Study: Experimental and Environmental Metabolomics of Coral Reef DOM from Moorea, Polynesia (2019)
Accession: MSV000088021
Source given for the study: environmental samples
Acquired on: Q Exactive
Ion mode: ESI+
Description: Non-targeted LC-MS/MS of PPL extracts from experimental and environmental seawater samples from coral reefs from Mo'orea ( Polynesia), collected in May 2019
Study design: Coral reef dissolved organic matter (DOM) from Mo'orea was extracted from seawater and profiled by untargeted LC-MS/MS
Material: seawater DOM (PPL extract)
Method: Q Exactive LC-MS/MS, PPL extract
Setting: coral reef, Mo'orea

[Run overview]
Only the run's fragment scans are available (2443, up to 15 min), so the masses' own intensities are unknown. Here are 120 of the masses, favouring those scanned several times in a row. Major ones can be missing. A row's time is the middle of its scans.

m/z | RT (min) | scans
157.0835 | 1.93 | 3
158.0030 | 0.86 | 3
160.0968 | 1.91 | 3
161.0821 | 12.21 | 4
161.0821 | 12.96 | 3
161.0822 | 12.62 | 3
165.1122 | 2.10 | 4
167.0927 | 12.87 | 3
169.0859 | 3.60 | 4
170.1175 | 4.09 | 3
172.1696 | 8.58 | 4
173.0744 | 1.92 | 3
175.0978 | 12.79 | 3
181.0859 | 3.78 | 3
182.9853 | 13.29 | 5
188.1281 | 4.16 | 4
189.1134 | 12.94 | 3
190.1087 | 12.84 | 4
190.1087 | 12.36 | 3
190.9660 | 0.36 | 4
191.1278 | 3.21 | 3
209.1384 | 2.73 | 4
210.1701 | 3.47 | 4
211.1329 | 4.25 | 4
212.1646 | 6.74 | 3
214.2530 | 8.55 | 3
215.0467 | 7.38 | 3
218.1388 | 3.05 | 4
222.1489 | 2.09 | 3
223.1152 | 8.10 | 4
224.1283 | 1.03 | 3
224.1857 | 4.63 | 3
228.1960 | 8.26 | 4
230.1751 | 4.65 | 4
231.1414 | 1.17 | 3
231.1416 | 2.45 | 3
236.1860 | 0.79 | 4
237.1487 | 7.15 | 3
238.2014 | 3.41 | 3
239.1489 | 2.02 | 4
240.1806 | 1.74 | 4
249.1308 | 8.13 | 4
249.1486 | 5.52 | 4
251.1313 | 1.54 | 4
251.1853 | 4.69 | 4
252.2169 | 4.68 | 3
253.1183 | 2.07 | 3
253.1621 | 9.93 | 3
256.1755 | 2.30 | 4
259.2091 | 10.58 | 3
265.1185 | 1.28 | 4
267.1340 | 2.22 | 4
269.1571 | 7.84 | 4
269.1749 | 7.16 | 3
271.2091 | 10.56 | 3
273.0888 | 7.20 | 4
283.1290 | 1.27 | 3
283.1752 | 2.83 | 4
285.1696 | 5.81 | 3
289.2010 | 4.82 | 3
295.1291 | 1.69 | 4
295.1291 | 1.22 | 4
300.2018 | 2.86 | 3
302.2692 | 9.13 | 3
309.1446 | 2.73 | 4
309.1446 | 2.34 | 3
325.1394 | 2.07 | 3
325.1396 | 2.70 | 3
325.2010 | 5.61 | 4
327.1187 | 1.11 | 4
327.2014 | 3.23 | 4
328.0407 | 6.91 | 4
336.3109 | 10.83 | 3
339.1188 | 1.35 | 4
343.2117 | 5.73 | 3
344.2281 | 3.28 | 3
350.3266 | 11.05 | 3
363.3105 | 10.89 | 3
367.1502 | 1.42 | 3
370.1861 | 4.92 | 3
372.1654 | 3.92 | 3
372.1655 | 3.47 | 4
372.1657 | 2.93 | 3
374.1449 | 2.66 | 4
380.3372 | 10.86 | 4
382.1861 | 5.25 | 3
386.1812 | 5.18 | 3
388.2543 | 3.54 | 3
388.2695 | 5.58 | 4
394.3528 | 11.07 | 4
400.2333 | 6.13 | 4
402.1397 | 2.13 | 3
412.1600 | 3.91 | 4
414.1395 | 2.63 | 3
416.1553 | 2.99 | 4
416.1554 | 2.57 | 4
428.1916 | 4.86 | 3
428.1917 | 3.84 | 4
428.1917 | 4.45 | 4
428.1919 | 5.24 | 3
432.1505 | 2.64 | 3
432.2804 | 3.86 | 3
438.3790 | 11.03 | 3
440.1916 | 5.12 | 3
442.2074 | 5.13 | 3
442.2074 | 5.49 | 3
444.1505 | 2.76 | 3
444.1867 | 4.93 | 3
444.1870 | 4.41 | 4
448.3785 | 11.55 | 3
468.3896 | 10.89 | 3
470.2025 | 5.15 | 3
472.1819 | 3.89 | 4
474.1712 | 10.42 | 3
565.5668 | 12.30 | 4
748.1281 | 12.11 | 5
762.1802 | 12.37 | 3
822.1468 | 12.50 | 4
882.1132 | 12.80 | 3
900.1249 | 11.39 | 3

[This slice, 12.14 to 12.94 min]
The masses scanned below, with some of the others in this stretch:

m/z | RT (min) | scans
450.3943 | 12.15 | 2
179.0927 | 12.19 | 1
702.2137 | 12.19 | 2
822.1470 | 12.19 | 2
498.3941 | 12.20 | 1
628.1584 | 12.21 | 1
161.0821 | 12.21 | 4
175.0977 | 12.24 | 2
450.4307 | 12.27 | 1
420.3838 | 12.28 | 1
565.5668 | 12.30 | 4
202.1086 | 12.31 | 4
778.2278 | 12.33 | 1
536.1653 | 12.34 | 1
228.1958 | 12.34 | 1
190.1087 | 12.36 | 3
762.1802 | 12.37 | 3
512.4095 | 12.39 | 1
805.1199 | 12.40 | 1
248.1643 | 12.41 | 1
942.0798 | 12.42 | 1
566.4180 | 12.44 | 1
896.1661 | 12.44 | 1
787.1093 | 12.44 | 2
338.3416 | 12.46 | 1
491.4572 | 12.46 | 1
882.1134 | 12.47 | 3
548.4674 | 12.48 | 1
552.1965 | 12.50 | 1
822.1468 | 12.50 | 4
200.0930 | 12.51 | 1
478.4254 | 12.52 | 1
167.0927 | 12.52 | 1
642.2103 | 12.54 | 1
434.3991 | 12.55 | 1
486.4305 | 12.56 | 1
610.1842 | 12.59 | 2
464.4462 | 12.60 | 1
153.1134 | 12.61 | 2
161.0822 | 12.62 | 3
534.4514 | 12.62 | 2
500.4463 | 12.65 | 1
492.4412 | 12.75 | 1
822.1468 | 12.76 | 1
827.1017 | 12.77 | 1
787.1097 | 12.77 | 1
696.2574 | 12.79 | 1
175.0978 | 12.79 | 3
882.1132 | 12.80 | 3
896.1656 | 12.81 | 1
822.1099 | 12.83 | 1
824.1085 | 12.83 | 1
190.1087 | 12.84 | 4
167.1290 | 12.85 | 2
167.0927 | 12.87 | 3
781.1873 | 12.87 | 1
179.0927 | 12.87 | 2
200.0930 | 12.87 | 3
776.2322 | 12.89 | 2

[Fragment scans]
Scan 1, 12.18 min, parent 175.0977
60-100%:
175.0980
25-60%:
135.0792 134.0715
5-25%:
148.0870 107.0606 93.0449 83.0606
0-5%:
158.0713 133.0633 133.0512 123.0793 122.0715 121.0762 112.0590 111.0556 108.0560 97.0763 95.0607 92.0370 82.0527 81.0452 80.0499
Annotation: The ion is C9H11N4+.
Peaks:
- 80.0499 C5H6N+
- 81.0452 C4H5N2+
- 83.0606 C4H7N2+
- 93.0449 C5H5N2+
- 95.0607 C5H7N2+
- 107.0606 C6H7N2+
- 122.0715 C6H8N3+
- 134.0715 C7H8N3+
- 135.0792 C7H9N3+•
- 148.0870 C8H10N3+
- 158.0713 C9H8N3+
- 175.0980 C9H11N4+ (precursor)

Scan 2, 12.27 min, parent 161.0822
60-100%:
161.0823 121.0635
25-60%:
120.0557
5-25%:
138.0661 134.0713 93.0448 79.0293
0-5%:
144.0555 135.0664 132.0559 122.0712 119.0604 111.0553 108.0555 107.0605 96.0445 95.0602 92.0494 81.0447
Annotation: The ion is C8H9N4+.
Peaks:
- 79.0293 C4H3N2+
- 93.0448 C5H5N2+
- 120.0557 C6H6N3+
- 121.0635 C6H7N3+•
- 134.0713 C7H8N3+
- 161.0823 C8H9N4+ (precursor)

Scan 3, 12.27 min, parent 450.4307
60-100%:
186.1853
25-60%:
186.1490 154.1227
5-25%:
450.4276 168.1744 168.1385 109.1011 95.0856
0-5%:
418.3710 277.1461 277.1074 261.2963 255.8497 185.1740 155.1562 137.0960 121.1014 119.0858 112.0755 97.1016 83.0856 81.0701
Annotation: The ion is C29H56NO2+.
Peaks:
- 81.0701 C6H9+
- 95.0856 C7H11+
- 109.1011 C8H13+
- 154.1227 C9H16NO+
- 168.1385 C10H18NO+
- 168.1744 C11H22N+
- 186.1490 C10H20NO2+
- 186.1853 C11H24NO+
- 450.4276 C29H56NO2+ (precursor)

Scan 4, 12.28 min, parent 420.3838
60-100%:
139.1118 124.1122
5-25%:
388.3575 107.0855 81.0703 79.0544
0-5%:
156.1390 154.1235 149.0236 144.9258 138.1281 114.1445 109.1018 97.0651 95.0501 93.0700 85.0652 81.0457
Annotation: Ion C27H50NO2+, likely [M+H]+ of C27H49NO2; structure open.
Peaks:
- 79.0544 C6H7+
- 81.0703 C6H9+
- 107.0855 C8H11+
- 124.1122 C8H14N+
- 139.1118 C9H15O+
- 156.1390 C9H18NO+
- 388.3575 C26H46NO+

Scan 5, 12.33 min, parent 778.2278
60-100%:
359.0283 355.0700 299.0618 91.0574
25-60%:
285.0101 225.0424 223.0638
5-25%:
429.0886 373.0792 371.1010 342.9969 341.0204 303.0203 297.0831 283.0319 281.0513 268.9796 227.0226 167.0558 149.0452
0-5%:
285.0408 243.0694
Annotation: Likely siloxane background ion.

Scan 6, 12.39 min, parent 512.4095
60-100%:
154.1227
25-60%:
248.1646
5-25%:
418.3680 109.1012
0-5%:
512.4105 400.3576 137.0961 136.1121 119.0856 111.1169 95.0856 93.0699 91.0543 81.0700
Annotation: The ion is C33H54NO3+.
Peaks:
- 109.1012 C8H13+
- 137.0961 C9H13O+
- 154.1227 C9H16NO+
- 248.1646 C15H22NO2+
- 418.3680 C27H48NO2+
- 512.4105 C33H54NO3+ (precursor)

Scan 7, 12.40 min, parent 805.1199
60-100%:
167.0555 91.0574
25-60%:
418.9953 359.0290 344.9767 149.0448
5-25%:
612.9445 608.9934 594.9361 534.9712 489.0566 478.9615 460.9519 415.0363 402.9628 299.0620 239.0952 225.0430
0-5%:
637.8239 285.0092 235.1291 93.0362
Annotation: Likely siloxane background ion.

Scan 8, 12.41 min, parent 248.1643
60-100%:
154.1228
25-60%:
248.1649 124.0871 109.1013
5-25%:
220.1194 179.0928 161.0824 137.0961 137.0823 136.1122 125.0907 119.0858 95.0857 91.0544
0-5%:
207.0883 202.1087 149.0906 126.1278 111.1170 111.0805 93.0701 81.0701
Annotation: Ion formula probably C15H22NO2+.
Peaks:
- 91.0544 C7H7+
- 93.0701 C7H9+
- 95.0857 C7H11+
- 109.1013 C8H13+
- 111.1170 C8H15+
- 119.0858 C9H11+
- 136.1122 C9H14N+
- 137.0961 C9H13O+
- 154.1228 C9H16NO+
- 248.1649 C15H22NO2+ (precursor)

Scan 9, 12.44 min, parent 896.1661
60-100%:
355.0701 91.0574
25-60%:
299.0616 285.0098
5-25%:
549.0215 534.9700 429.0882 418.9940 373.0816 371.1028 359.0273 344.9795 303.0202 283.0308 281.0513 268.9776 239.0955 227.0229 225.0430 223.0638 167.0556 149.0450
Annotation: Likely siloxane background ion.

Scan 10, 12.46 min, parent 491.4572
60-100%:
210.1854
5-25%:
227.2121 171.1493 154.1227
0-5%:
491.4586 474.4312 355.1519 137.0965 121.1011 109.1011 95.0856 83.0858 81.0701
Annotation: The ion is C31H59N2O2+.
Peaks:
- 154.1227 C9H16NO+
- 171.1493 C9H19N2O+
- 210.1854 C13H24NO+
- 227.2121 C13H27N2O+
- 491.4586 C31H59N2O2+ (precursor)

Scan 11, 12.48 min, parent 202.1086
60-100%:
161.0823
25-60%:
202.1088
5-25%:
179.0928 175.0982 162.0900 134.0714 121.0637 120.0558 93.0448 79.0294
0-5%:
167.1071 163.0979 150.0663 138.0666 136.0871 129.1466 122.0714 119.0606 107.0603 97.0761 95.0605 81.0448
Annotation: The ion is C10H12N5+.
Peaks:
- 79.0294 C4H3N2+
- 93.0448 C5H5N2+
- 120.0558 C6H6N3+
- 134.0714 C7H8N3+
- 161.0823 C8H9N4+
- 175.0982 C9H11N4+
- 202.1088 C10H12N5+ (precursor)

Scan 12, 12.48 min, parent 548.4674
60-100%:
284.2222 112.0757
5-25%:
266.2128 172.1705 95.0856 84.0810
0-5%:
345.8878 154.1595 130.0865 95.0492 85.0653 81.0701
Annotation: The ion is C34H62NO4+.
Peaks:
- 81.0701 C6H9+
- 84.0810 C5H10N+
- 95.0856 C7H11+
- 112.0757 C6H10NO+
- 172.1705 C10H22NO+
- 284.2222 C16H30NO3+

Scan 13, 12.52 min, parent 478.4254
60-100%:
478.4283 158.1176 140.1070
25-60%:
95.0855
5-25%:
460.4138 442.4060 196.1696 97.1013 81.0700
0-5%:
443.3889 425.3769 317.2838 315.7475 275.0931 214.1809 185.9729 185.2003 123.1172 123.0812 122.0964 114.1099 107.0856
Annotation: Ion C30H56NO3+, likely [M+H]+ of C30H55NO3; structure open.
Peaks:
- 81.0700 C6H9+
- 95.0855 C7H11+
- 97.1013 C7H13+
- 107.0856 C8H11+
- 140.1070 C8H14NO+
- 158.1176 C8H16NO2+
- 196.1696 C12H22NO+
- 214.1809 C12H24NO2+
- 425.3769 C30H49O+
- 442.4060 C30H52NO+
- 443.3889 C30H51O2+
- 460.4138 C30H54NO2+
- 478.4283 C30H56NO3+ (precursor)

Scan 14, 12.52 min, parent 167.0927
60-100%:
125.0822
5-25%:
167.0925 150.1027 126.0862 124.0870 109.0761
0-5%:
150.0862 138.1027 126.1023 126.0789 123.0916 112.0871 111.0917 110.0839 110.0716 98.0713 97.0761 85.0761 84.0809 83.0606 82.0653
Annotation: Ion C7H11N4O+, likely [M+H]+ of C7H10N4O; structure open. Class: Organonitrogen compounds.
Ranked candidates for C7H10N4O [M+H]+:
- CC(=O)Nc1nc(C)nc(C)n1 (in silico) 6%
- CC(=O)Nc1nnc(C)c(C)n1 (in silico) 5%
- N-[6-(methylamino)pyrimidin-4-yl]acetamide, CNc1cc(NC(C)=O)ncn1 4%
- none of these 85%
Peaks:
- 109.0761 C6H9N2+
- 124.0870 C6H10N3+
- 125.0822 C5H9N4+
- 167.0925 C7H11N4O+ (precursor)

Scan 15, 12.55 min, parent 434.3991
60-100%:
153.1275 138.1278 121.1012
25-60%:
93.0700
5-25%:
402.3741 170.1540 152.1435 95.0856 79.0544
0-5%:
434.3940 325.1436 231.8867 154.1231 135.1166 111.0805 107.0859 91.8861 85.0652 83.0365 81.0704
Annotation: Ion C28H52NO2+, likely [M+H]+ of C28H51NO2; structure open.
Peaks:
- 79.0544 C6H7+
- 93.0700 C7H9+
- 95.0856 C7H11+
- 121.1012 C9H13+
- 138.1278 C9H16N+
- 152.1435 C10H18N+
- 153.1275 C10H17O+
- 170.1540 C10H20NO+
- 402.3741 C27H48NO+

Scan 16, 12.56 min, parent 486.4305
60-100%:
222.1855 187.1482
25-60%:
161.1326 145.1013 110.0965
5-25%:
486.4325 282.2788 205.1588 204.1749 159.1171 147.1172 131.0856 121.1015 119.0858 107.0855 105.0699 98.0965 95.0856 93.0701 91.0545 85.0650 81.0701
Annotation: The ion is C32H56NO2+.
Peaks:
- 81.0701 C6H9+
- 85.0650 C5H9O+
- 91.0545 C7H7+
- 93.0701 C7H9+
- 95.0856 C7H11+
- 98.0965 C6H12N+
- 105.0699 C8H9+
- 107.0855 C8H11+
- 110.0965 C7H12N+
- 119.0858 C9H11+
- 121.1015 C9H13+
- 131.0856 C10H11+
- 145.1013 C11H13+
- 147.1172 C11H15+
- 159.1171 C12H15+
- 161.1326 C12H17+
- 187.1482 C14H19+
- 204.1749 C14H22N+
- 205.1588 C14H21O+
- 222.1855 C14H24NO+
- 282.2788 C18H36NO+
- 486.4325 C32H56NO2+ (precursor)

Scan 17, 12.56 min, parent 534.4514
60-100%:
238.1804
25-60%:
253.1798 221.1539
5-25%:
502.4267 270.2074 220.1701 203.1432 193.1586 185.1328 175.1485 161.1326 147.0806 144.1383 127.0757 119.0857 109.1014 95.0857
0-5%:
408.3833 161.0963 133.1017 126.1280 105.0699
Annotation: The ion is C33H60NO4+.
Peaks:
- 95.0857 C7H11+
- 105.0699 C8H9+
- 109.1014 C8H13+
- 119.0857 C9H11+
- 126.1280 C8H16N+
- 127.0757 C7H11O2+
- 133.1017 C10H13+
- 144.1383 C8H18NO+
- 147.0806 C10H11O+
- 161.0963 C11H13O+
- 161.1326 C12H17+
- 175.1485 C13H19+
- 185.1328 C14H17+
- 193.1586 C13H21O+
- 203.1432 C14H19O+
- 220.1701 C14H22NO+
- 221.1539 C14H21O2+
- 238.1804 C14H24NO2+
- 253.1798 C15H25O3+
- 270.2074 C15H28NO3+
- 408.3833 C26H50NO2+
- 502.4267 C32H56NO3+

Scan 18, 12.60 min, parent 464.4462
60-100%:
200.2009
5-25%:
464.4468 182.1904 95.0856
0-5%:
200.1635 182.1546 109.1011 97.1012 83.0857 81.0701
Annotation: The ion is C30H58NO2+.
Peaks:
- 95.0856 C7H11+
- 182.1904 C12H24N+
- 200.2009 C12H26NO+
- 464.4468 C30H58NO2+ (precursor)

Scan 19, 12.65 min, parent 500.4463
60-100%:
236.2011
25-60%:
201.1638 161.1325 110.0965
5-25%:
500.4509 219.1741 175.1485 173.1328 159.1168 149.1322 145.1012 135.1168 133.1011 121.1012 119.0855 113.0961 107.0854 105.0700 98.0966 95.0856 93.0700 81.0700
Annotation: The ion is C33H58NO2+.
Peaks:
- 81.0700 C6H9+
- 93.0700 C7H9+
- 95.0856 C7H11+
- 98.0966 C6H12N+
- 105.0700 C8H9+
- 107.0854 C8H11+
- 110.0965 C7H12N+
- 113.0961 C7H13O+
- 119.0855 C9H11+
- 121.1012 C9H13+
- 133.1011 C10H13+
- 135.1168 C10H15+
- 145.1012 C11H13+
- 149.1322 C11H17+
- 159.1168 C12H15+
- 161.1325 C12H17+
- 173.1328 C13H17+
- 175.1485 C13H19+
- 201.1638 C15H21+
- 219.1741 C15H23O+
- 236.2011 C15H26NO+
- 500.4509 C33H58NO2+ (precursor)

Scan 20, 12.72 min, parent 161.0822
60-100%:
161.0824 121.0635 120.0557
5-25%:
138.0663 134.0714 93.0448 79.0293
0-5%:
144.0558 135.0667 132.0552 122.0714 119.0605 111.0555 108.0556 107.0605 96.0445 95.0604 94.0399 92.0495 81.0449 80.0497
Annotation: The ion is C8H9N4+.
Peaks:
- 79.0293 C4H3N2+
- 93.0448 C5H5N2+
- 95.0604 C5H7N2+
- 119.0605 C7H7N2+
- 120.0557 C6H6N3+
- 121.0635 C6H7N3+•
- 134.0714 C7H8N3+
- 161.0824 C8H9N4+ (precursor)

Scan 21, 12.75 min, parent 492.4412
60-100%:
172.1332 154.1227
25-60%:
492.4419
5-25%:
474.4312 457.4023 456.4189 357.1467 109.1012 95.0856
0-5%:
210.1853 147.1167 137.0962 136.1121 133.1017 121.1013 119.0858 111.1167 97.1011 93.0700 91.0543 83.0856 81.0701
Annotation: Level 3: related to FA 22:1 amide of gamma-aminobutyric acid, with +C5H8 (+68.0626 Da). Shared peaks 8, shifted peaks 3. Ion C31H58NO3+, neutral C31H57NO3. The scaffold is a hypothesis.
Peaks:
- 81.0701 C6H9+
- 83.0856 C6H11+
- 93.0700 C7H9+
- 95.0856 C7H11+
- 97.1011 C7H13+
- 109.1012 C8H13+
- 111.1167 C8H15+
- 121.1013 C9H13+
- 147.1167 C11H15+
- 154.1227 C9H16NO+
- 172.1332 C9H18NO2+
- 492.4419 C31H58NO3+ (precursor)

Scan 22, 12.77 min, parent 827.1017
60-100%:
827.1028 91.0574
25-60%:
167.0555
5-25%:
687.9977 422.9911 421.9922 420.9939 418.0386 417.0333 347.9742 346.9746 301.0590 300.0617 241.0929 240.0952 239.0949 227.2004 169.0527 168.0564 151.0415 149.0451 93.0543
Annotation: By mass alone: 93.0543 C3H9O3+.

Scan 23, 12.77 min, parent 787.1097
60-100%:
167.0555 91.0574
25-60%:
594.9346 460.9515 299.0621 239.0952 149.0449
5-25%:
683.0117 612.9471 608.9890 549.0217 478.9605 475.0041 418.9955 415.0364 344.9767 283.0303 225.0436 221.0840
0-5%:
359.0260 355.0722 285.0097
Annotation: Likely siloxane background ion.

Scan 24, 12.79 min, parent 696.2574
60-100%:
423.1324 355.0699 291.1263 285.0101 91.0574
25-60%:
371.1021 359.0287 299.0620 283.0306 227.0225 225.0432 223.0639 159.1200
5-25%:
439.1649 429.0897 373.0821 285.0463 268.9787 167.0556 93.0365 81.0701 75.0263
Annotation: Likely siloxane background ion.

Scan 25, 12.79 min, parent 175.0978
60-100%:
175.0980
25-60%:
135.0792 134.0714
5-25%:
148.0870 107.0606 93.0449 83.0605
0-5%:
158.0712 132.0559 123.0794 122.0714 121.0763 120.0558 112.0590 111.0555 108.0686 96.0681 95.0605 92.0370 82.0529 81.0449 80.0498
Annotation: The ion is C9H11N4+.
Peaks:
- 81.0449 C4H5N2+
- 83.0605 C4H7N2+
- 93.0449 C5H5N2+
- 95.0605 C5H7N2+
- 107.0606 C6H7N2+
- 121.0763 C7H9N2+
- 122.0714 C6H8N3+
- 134.0714 C7H8N3+
- 135.0792 C7H9N3+•
- 148.0870 C8H10N3+
- 158.0712 C9H8N3+
- 175.0980 C9H11N4+ (precursor)

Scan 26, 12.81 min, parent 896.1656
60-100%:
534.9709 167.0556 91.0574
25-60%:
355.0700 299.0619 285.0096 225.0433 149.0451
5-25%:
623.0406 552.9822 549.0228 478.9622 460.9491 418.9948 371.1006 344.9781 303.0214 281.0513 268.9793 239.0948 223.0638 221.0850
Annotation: Likely siloxane background ion. This scan alone may not settle the call.

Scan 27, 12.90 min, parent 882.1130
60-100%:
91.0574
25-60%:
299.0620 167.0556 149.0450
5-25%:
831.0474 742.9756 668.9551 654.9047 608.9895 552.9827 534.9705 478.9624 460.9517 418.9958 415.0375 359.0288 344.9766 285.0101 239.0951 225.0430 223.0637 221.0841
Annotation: Likely siloxane background ion. This scan alone may not settle the call.

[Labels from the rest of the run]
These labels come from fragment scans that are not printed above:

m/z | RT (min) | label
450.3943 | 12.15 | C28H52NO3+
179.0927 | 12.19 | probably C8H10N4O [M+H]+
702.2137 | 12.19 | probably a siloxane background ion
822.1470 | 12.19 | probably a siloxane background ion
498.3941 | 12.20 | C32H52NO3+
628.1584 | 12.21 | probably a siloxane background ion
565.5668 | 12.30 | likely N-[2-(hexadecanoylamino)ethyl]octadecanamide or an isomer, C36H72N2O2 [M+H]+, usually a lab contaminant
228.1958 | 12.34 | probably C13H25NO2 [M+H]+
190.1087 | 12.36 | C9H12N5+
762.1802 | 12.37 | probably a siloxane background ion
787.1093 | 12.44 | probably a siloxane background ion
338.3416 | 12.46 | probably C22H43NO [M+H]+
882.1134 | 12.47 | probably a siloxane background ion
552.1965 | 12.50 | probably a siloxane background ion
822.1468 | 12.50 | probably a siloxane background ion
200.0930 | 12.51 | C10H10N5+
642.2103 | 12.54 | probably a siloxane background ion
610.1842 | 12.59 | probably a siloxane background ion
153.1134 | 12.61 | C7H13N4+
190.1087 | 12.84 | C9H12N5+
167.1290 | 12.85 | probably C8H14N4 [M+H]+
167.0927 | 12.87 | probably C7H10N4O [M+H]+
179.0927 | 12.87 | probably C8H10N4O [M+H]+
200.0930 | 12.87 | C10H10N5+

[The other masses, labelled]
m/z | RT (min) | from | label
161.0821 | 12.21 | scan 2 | C8H9N4+
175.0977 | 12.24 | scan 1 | C9H11N4+
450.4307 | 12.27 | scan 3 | C29H56NO2+
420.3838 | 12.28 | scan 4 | probably C27H49NO2 [M+H]+
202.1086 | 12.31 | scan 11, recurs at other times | C10H12N5+ (perhaps background, or a peak's tail)
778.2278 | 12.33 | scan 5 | probably a siloxane background ion
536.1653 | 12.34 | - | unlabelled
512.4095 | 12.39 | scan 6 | C33H54NO3+
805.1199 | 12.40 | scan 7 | probably a siloxane background ion
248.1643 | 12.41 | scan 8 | tentatively C15H22NO2+
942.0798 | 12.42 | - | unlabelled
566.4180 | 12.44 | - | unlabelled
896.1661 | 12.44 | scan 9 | probably a siloxane background ion
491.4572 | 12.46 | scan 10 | C31H59N2O2+
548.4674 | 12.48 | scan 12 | C34H62NO4+
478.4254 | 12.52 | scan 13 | probably C30H55NO3 [M+H]+
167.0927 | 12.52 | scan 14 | probably C7H10N4O [M+H]+
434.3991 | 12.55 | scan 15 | probably C28H51NO2 [M+H]+
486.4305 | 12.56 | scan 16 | C32H56NO2+
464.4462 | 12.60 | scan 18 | C30H58NO2+
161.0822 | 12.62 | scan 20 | C8H9N4+
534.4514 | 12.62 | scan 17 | C33H60NO4+
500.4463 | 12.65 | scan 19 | C33H58NO2+
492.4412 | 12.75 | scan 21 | C31H58NO3+
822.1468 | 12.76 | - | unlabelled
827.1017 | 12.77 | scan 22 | unlabelled
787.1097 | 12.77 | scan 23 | probably a siloxane background ion
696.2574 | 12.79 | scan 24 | probably a siloxane background ion
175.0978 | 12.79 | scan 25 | C9H11N4+
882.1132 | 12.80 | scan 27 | probably a siloxane background ion
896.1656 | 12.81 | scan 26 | probably a siloxane background ion
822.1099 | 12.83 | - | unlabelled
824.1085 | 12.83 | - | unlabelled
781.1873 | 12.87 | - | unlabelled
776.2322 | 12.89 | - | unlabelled